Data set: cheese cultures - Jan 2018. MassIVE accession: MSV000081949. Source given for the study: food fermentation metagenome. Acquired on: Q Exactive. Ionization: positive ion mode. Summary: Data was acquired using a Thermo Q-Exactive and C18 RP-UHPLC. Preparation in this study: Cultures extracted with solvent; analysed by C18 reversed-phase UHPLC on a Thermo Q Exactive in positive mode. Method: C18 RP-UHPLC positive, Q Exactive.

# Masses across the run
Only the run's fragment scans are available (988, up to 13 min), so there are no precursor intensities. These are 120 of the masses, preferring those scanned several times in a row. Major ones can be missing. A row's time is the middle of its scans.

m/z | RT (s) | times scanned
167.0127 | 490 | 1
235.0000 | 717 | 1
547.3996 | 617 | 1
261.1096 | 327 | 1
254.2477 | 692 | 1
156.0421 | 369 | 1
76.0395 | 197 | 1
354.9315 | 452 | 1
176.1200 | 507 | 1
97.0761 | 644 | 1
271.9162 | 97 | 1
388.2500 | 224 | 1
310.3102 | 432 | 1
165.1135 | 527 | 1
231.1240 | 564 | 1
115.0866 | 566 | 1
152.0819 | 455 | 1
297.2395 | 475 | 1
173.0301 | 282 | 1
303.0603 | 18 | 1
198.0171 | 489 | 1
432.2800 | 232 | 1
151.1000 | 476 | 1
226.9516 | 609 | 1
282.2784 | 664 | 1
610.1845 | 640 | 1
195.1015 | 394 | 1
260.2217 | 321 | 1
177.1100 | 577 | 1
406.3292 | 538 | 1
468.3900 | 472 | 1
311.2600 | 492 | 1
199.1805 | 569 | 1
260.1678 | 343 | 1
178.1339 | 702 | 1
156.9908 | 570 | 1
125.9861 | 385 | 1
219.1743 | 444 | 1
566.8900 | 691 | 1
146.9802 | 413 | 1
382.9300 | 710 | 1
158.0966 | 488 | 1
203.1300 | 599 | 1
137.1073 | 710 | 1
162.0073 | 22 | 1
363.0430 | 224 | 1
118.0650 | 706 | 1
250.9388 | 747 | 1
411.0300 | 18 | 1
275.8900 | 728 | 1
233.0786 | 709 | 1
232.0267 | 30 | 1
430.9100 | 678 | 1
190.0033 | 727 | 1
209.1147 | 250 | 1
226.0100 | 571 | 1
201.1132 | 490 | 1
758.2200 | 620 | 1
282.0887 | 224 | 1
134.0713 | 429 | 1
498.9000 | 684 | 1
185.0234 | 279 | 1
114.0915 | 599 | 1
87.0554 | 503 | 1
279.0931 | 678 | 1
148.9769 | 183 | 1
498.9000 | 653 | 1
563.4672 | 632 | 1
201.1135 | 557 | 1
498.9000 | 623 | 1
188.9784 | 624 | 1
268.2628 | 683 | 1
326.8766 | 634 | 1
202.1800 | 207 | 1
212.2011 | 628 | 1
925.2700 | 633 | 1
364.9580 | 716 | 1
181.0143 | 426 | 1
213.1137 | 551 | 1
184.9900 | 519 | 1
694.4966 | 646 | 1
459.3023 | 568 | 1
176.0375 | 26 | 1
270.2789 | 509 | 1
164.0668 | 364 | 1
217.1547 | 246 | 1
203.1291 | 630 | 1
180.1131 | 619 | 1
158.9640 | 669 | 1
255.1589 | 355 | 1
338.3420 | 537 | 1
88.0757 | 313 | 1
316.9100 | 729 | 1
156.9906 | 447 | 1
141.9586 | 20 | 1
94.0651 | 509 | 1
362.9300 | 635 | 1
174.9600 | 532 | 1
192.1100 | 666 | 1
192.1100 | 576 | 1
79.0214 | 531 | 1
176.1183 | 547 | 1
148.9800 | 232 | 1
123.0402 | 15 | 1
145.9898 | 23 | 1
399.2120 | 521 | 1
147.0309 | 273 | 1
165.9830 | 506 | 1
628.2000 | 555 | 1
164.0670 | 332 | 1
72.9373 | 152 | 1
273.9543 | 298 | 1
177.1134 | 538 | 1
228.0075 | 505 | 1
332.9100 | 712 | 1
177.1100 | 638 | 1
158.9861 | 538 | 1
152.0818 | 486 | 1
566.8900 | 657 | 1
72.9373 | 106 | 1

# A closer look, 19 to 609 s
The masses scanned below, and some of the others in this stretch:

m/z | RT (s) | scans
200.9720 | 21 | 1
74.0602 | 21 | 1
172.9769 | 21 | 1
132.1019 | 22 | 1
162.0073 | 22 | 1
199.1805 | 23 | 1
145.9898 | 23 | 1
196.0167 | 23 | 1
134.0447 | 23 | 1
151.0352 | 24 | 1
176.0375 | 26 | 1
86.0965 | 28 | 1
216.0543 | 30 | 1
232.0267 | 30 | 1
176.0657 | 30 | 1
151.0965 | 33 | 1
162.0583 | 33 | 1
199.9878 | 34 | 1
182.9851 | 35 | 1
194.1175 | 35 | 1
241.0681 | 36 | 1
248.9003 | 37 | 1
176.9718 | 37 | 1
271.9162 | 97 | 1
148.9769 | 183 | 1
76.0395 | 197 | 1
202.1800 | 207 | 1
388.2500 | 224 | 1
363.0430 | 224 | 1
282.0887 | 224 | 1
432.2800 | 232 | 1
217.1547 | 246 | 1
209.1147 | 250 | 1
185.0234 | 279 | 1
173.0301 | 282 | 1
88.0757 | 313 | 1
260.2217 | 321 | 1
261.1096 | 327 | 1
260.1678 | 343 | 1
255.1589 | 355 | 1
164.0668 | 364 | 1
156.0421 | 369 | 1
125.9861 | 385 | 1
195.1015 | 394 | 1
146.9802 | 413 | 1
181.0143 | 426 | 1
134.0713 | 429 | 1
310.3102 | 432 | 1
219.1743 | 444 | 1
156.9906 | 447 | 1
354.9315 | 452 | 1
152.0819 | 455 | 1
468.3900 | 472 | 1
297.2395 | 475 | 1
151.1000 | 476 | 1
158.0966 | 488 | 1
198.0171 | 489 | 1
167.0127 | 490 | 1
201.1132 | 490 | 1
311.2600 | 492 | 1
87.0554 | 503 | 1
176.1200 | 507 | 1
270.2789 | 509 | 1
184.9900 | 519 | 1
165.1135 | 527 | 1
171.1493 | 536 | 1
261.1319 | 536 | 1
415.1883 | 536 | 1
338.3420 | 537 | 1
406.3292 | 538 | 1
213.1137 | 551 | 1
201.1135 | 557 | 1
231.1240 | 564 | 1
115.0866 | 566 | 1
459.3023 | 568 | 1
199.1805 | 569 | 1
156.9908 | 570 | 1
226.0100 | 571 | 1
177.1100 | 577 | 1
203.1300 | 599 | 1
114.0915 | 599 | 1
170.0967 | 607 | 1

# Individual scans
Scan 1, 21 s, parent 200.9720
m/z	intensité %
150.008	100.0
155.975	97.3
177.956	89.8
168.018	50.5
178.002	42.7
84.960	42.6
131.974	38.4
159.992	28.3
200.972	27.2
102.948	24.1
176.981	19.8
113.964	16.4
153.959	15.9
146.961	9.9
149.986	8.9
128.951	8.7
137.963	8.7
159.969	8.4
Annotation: Likely inorganic or metal-containing ion. (p = 0.80)

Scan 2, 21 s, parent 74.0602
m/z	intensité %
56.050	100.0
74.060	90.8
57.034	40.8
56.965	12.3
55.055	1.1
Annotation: Ion C3H8NO+, likely [M+H]+ of C3H7NO; structure open. (p = 0.99).
Peak formulas, by exact mass:
  m/z 74.060 precursor
  m/z 57.034 C3H5O+ (NH3 lost)
  m/z 56.050 C3H6N+ (H2O lost)
Chance of each structure for C3H7NO [M+H]+:
  Aminoacetone, CC(=O)CN 21%
  Propanamide, CCC(N)=O 4%
  3-Aminopropanal, NCCC=O 3%
  other 72%

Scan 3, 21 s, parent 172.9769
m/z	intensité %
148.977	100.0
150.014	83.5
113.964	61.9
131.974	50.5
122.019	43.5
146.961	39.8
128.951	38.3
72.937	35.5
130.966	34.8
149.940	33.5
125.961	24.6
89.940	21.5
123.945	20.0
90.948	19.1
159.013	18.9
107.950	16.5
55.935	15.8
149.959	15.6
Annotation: Likely inorganic or metal-containing ion. (p = 0.80)

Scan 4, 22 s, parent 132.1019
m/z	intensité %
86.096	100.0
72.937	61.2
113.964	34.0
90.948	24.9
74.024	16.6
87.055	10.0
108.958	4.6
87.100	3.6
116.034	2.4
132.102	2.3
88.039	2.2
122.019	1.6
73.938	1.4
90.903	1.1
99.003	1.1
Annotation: Ion C6H14NO2+, likely [M+H]+ of C6H13NO2; structure open.

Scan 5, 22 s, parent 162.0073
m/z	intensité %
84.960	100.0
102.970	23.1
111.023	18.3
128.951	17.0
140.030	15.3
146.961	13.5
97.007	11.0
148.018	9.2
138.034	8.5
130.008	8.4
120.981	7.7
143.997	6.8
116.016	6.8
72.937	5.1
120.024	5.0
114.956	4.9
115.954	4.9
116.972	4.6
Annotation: Likely inorganic or metal-containing ion. (p = 0.80)

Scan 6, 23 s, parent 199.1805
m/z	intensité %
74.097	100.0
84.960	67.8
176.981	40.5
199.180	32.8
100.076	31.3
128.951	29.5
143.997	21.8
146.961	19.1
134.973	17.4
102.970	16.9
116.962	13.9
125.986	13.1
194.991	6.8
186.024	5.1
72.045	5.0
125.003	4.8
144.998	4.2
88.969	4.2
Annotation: The ion is C11H23N2O+. This scan alone may not settle the call. Some main peaks are unassigned, so the spectrum may be mixed.

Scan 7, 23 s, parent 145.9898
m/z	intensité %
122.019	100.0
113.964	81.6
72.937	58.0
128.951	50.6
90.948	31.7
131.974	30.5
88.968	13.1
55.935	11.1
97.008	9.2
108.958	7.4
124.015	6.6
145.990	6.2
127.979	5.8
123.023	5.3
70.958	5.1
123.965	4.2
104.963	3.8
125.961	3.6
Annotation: Likely inorganic or metal-containing ion. (p = 0.80)

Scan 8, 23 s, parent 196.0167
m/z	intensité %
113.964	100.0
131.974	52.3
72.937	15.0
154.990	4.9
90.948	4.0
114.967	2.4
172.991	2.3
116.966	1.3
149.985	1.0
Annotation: Likely inorganic or metal-containing ion. (p = 0.80)

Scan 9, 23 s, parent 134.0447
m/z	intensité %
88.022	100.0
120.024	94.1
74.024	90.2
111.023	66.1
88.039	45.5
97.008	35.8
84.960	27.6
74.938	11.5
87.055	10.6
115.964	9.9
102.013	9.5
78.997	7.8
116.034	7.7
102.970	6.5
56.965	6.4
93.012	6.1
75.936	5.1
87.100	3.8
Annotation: The ion is C4H8NO4+. Some main peaks are unassigned, so the spectrum may be mixed.

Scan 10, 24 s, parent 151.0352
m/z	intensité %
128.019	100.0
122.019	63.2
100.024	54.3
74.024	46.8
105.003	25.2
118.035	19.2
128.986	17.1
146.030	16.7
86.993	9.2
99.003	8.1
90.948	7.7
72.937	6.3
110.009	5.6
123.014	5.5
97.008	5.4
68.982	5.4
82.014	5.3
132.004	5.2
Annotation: Likely magnesium adduct ion: MgC5H7N2O2+. (p = 0.69)

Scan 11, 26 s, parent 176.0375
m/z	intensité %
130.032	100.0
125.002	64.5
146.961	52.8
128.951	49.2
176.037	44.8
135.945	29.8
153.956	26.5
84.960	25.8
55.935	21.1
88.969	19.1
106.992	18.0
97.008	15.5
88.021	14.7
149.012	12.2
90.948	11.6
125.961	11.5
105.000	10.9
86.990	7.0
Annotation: Ion formula probably C6H10NO3S+. The call may need more than this one scan. Some main peaks are unassigned, so the spectrum may be mixed.

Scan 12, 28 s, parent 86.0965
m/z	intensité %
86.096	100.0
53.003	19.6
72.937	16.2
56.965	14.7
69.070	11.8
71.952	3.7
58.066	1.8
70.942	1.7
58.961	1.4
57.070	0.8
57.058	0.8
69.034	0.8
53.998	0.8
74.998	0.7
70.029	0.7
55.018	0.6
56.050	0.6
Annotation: The ion is C5H12N+. This scan alone may not settle the call.

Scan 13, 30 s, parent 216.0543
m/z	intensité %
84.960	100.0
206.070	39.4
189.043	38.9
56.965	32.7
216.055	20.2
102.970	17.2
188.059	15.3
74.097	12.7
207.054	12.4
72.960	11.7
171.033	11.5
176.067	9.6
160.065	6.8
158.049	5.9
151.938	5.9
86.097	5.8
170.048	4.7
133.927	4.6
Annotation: Likely calcium adduct ion: CaC7H14NO4+. (p = 0.83)

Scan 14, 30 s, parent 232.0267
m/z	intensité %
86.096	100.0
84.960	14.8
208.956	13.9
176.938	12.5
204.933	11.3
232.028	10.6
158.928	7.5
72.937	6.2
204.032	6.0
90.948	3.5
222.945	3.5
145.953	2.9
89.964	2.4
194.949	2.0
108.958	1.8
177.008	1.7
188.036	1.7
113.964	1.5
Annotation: Likely inorganic or metal-containing ion. (p = 0.80)

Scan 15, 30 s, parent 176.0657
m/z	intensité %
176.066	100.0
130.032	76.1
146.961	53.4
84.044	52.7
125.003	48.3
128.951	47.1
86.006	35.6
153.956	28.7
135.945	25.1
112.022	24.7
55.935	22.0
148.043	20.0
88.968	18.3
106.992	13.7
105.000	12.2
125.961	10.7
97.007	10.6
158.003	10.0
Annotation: Unknown.

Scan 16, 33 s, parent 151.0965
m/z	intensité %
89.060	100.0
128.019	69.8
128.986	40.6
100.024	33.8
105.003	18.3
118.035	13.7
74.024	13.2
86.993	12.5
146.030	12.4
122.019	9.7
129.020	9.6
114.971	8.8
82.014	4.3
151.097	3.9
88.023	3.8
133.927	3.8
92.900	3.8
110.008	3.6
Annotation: Likely Triethylene glycol, OCCOCCOCCO (C6H14O4, [M+H]+). Some main peaks are unassigned, so the spectrum may be mixed.

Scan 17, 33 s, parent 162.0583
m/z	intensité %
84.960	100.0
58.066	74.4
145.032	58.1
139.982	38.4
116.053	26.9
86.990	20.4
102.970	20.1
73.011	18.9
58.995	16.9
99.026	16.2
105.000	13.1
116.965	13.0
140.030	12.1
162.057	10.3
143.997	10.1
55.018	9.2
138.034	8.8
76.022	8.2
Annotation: Ion C6H12NO2S+, likely [M+H]+ of C6H11NO2S; structure open. (p = 0.94). Class: Carboxylic acids and derivatives.
Peak formulas, by exact mass:
  m/z 162.057 precursor
  m/z 145.032 C6H9O2S+ (NH3 lost)
  m/z 116.053 C5H10NS+ (CH2O2 lost)
  m/z 105.000 C3H5O2S+ (C3H7N lost)
  m/z 99.026 C5H7S+ (CH5NO2 lost)
  m/z 86.990 C3H3OS+ (C3H9NO lost)
  m/z 76.022 C2H6NS+ (C4H6O2 lost)
  m/z 73.011 C3H5S+ (C3H7NO2 lost)
  m/z 58.995 C2H3S+
  m/z 58.066 C3H8N+
  m/z 55.018 C3H3O+
Chance of each structure for C6H11NO2S [M+H]+:
  2-ethyl-1,3-thiazolidine-4-carboxylic acid, CCC1NC(C(=O)O)CS1 21%
  CC1(C)NC(C(=O)O)CS1 20%
  other 59%

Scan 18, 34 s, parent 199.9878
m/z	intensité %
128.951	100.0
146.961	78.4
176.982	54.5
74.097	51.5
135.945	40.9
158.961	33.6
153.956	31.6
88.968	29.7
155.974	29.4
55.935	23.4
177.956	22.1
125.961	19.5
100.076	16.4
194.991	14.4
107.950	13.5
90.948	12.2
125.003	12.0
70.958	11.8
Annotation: Likely inorganic or metal-containing ion. (p = 0.80)

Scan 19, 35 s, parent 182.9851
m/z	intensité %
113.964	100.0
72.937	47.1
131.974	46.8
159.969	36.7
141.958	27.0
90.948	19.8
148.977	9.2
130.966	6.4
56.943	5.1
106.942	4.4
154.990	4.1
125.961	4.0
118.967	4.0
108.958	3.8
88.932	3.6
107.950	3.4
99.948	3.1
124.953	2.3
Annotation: Likely inorganic or metal-containing ion. (p = 0.80)

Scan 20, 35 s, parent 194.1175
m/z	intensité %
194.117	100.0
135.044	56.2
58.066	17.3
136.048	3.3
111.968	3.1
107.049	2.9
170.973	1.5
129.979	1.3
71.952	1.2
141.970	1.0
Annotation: Ion C11H16NO2+, likely [M]+ of C11H16NO2; structure open. (p = 0.88).
Peak formulas, by exact mass:
  m/z 194.117 precursor
  m/z 135.044 C8H7O2+ (C3H9N lost)
  m/z 107.049 C7H7O+ (C4H9NO lost)
  m/z 58.066 C3H8N+
Chance of each structure for C11H16NO2 [M]+:
  (4-carboxyphenyl)methyl-trimethylazanium, C[N+](C)(C)Cc1ccc(C(=O)O)cc1 57%
  (3-carboxyphenyl)methyl-trimethylazanium, C[N+](C)(C)Cc1cccc(C(=O)O)c1 6%
  other 37%

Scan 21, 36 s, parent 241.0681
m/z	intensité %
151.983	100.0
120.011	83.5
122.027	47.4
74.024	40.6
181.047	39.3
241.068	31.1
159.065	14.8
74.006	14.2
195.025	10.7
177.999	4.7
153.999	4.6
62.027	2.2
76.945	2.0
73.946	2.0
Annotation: The ion is C9H14NaO6+. This scan alone may not settle the call. Some main peaks are unassigned, so the spectrum may be mixed.

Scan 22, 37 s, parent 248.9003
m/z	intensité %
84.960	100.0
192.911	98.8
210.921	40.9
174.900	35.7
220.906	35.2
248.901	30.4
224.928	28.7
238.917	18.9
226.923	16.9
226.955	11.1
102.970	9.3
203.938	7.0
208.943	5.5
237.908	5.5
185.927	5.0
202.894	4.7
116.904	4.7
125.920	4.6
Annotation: Likely inorganic or metal-containing ion. (p = 0.80)

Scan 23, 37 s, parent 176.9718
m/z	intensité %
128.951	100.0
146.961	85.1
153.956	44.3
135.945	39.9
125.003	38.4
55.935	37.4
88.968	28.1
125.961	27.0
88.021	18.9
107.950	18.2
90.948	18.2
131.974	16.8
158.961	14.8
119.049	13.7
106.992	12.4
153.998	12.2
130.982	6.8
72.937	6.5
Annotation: Likely inorganic or metal-containing ion. (p = 0.80)

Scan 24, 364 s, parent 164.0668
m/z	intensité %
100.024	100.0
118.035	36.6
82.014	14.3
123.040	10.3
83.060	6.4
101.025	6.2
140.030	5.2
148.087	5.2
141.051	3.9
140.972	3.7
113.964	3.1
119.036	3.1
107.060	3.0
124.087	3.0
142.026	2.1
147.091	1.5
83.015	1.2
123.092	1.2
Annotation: Likely magnesium adduct ion: MgC6H10N3O+. (p = 0.56)

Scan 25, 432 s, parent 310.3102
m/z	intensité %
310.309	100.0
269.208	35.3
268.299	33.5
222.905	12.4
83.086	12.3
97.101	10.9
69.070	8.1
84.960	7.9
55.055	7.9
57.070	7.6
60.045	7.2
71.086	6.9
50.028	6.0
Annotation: Ion C20H40NO+, likely [M+H]+ of C20H39NO; structure open. (p = 0.75).
Peak formulas, by exact mass:
  m/z 310.309 precursor
  m/z 268.299 C18H38N+ (C2H2O lost)
  m/z 97.101 C7H13+
  m/z 83.086 C6H11+
  m/z 71.086 C5H11+
  m/z 69.070 C5H9+
  m/z 60.045 C2H6NO+
  m/z 57.070 C4H9+
  m/z 55.055 C4H7+
Chance of each structure for C20H39NO [M+H]+:
  N-[(Z)-octadec-9-enyl]acetamide, CCCCCCCCC=CCCCCCCCCNC(C)=O 13%
  other 87%

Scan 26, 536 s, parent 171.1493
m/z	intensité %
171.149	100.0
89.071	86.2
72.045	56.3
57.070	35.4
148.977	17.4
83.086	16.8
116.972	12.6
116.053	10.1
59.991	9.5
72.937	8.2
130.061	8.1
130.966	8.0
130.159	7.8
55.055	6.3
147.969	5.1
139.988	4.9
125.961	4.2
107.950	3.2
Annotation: [M+H]+ of C9H18N2O; best candidate, uncertain: 3-Cyclohexyl-1,1-dimethylurea, CN(C)C(=O)NC1CCCCC1. (p = 0.57).
Peak formulas, by exact mass:
  m/z 171.149 precursor
  m/z 89.071 C3H9N2O+ (C6H10 lost)
  m/z 83.086 C6H11+ (C3H8N2O lost)
  m/z 72.045 C3H6NO+ (C6H13N lost)
  m/z 57.070 C4H9+
  m/z 55.055 C4H7+
Chance of each structure for C9H18N2O [M+H]+:
  3-Cyclohexyl-1,1-dimethylurea, CN(C)C(=O)NC1CCCCC1 57%
  other 43%

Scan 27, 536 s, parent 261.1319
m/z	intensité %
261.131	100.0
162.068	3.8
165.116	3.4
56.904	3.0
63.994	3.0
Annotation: Ion formula probably C10H22NaO6+. This ion alone may not settle the call.

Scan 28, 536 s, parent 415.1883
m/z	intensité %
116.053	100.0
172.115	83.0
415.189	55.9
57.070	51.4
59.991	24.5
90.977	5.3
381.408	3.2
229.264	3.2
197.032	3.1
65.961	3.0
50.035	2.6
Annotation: Ion formula probably C18H36N2NaOS3+. This ion alone may not settle the call. (p = 0.70).
Peak formulas, by exact mass:
  m/z 415.189 precursor
  m/z 172.115 C9H18NS+
  m/z 116.053 C5H10NS+
  m/z 59.991 CH2NS+
  m/z 57.070 C4H9+

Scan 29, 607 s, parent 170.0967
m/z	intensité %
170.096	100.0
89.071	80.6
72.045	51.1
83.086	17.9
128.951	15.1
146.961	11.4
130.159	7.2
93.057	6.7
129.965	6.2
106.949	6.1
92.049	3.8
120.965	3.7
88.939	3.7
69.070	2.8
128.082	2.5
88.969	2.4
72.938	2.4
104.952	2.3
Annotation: The ion is C12H12N+. Some main peaks are unassigned, so the spectrum may be mixed.

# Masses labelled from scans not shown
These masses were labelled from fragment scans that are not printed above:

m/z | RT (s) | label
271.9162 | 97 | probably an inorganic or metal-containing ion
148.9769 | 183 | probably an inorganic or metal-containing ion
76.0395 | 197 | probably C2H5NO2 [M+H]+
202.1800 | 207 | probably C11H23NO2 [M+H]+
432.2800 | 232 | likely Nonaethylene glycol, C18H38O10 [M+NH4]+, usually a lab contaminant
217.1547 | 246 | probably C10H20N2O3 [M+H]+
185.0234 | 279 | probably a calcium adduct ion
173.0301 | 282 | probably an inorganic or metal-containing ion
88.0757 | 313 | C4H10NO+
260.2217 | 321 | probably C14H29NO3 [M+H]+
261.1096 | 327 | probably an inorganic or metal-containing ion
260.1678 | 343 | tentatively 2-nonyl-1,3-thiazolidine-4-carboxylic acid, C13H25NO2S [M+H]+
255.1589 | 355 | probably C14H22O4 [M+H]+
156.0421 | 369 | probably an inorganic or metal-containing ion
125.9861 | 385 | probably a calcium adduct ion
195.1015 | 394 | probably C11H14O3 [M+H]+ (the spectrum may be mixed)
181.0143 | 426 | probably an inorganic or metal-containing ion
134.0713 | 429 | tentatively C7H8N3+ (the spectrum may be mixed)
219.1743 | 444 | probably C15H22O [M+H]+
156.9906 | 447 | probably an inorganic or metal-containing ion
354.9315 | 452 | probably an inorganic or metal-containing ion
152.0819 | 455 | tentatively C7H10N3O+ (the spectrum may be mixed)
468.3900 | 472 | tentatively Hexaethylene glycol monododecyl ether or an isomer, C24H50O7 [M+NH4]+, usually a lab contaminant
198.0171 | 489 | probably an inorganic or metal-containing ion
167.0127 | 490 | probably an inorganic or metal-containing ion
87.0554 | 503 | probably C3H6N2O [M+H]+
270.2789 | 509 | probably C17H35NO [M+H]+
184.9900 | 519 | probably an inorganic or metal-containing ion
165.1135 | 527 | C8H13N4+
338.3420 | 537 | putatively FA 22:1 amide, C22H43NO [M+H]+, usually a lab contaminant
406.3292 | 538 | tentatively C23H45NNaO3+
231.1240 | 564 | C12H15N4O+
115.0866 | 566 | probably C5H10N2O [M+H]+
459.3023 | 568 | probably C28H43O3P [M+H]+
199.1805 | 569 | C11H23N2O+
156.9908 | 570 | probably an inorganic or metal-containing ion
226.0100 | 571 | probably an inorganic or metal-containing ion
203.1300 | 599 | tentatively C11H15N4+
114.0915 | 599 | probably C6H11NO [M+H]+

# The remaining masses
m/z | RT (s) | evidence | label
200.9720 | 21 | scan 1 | probably an inorganic or metal-containing ion
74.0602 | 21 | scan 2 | probably C3H7NO [M+H]+
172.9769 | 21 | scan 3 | probably an inorganic or metal-containing ion
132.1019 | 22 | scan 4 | probably C6H13NO2 [M+H]+
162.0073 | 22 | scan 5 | probably an inorganic or metal-containing ion
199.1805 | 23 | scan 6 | probably C11H23N2O+ (the spectrum may be mixed)
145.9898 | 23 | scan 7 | probably an inorganic or metal-containing ion
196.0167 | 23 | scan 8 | probably an inorganic or metal-containing ion
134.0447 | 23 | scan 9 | probably C4H8NO4+ (the spectrum may be mixed)
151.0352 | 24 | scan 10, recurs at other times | probably a magnesium adduct ion (perhaps background, or a peak's tail)
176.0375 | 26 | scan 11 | tentatively C6H10NO3S+ (the spectrum may be mixed)
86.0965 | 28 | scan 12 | probably C5H12N+
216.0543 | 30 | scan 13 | probably a calcium adduct ion
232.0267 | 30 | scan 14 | probably an inorganic or metal-containing ion
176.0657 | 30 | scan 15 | not assigned
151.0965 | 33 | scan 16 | likely Triethylene glycol, C6H14O4 [M+H]+ (the spectrum may be mixed), usually a lab contaminant
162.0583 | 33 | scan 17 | probably C6H11NO2S [M+H]+
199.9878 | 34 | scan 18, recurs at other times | probably an inorganic or metal-containing ion (perhaps background, or a peak's tail)
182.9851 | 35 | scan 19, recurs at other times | probably an inorganic or metal-containing ion (perhaps background, or a peak's tail)
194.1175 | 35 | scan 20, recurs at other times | probably C11H16NO2 [M]+ (perhaps background, or a peak's tail)
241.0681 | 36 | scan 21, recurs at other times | probably C9H14NaO6+ (the spectrum may be mixed) (perhaps background, or a peak's tail)
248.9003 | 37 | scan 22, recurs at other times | probably an inorganic or metal-containing ion (perhaps background, or a peak's tail)
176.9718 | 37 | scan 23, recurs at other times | probably an inorganic or metal-containing ion (perhaps background, or a peak's tail)
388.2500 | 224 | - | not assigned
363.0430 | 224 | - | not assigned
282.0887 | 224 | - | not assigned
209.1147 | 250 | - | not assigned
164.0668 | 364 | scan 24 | probably a magnesium adduct ion
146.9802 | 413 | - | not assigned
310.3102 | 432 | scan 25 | probably C20H39NO [M+H]+
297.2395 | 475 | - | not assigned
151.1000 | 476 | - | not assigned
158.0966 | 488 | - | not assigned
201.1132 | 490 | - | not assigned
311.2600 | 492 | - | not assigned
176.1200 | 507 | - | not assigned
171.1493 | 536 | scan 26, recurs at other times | tentatively 3-Cyclohexyl-1,1-dimethylurea, C9H18N2O [M+H]+ (perhaps background, or a peak's tail)
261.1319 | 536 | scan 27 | tentatively C10H22NaO6+
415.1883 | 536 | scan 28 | tentatively C18H36N2NaOS3+
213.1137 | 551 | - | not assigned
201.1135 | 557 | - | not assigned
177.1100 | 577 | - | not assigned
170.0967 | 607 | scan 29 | probably C12H12N+ (the spectrum may be mixed)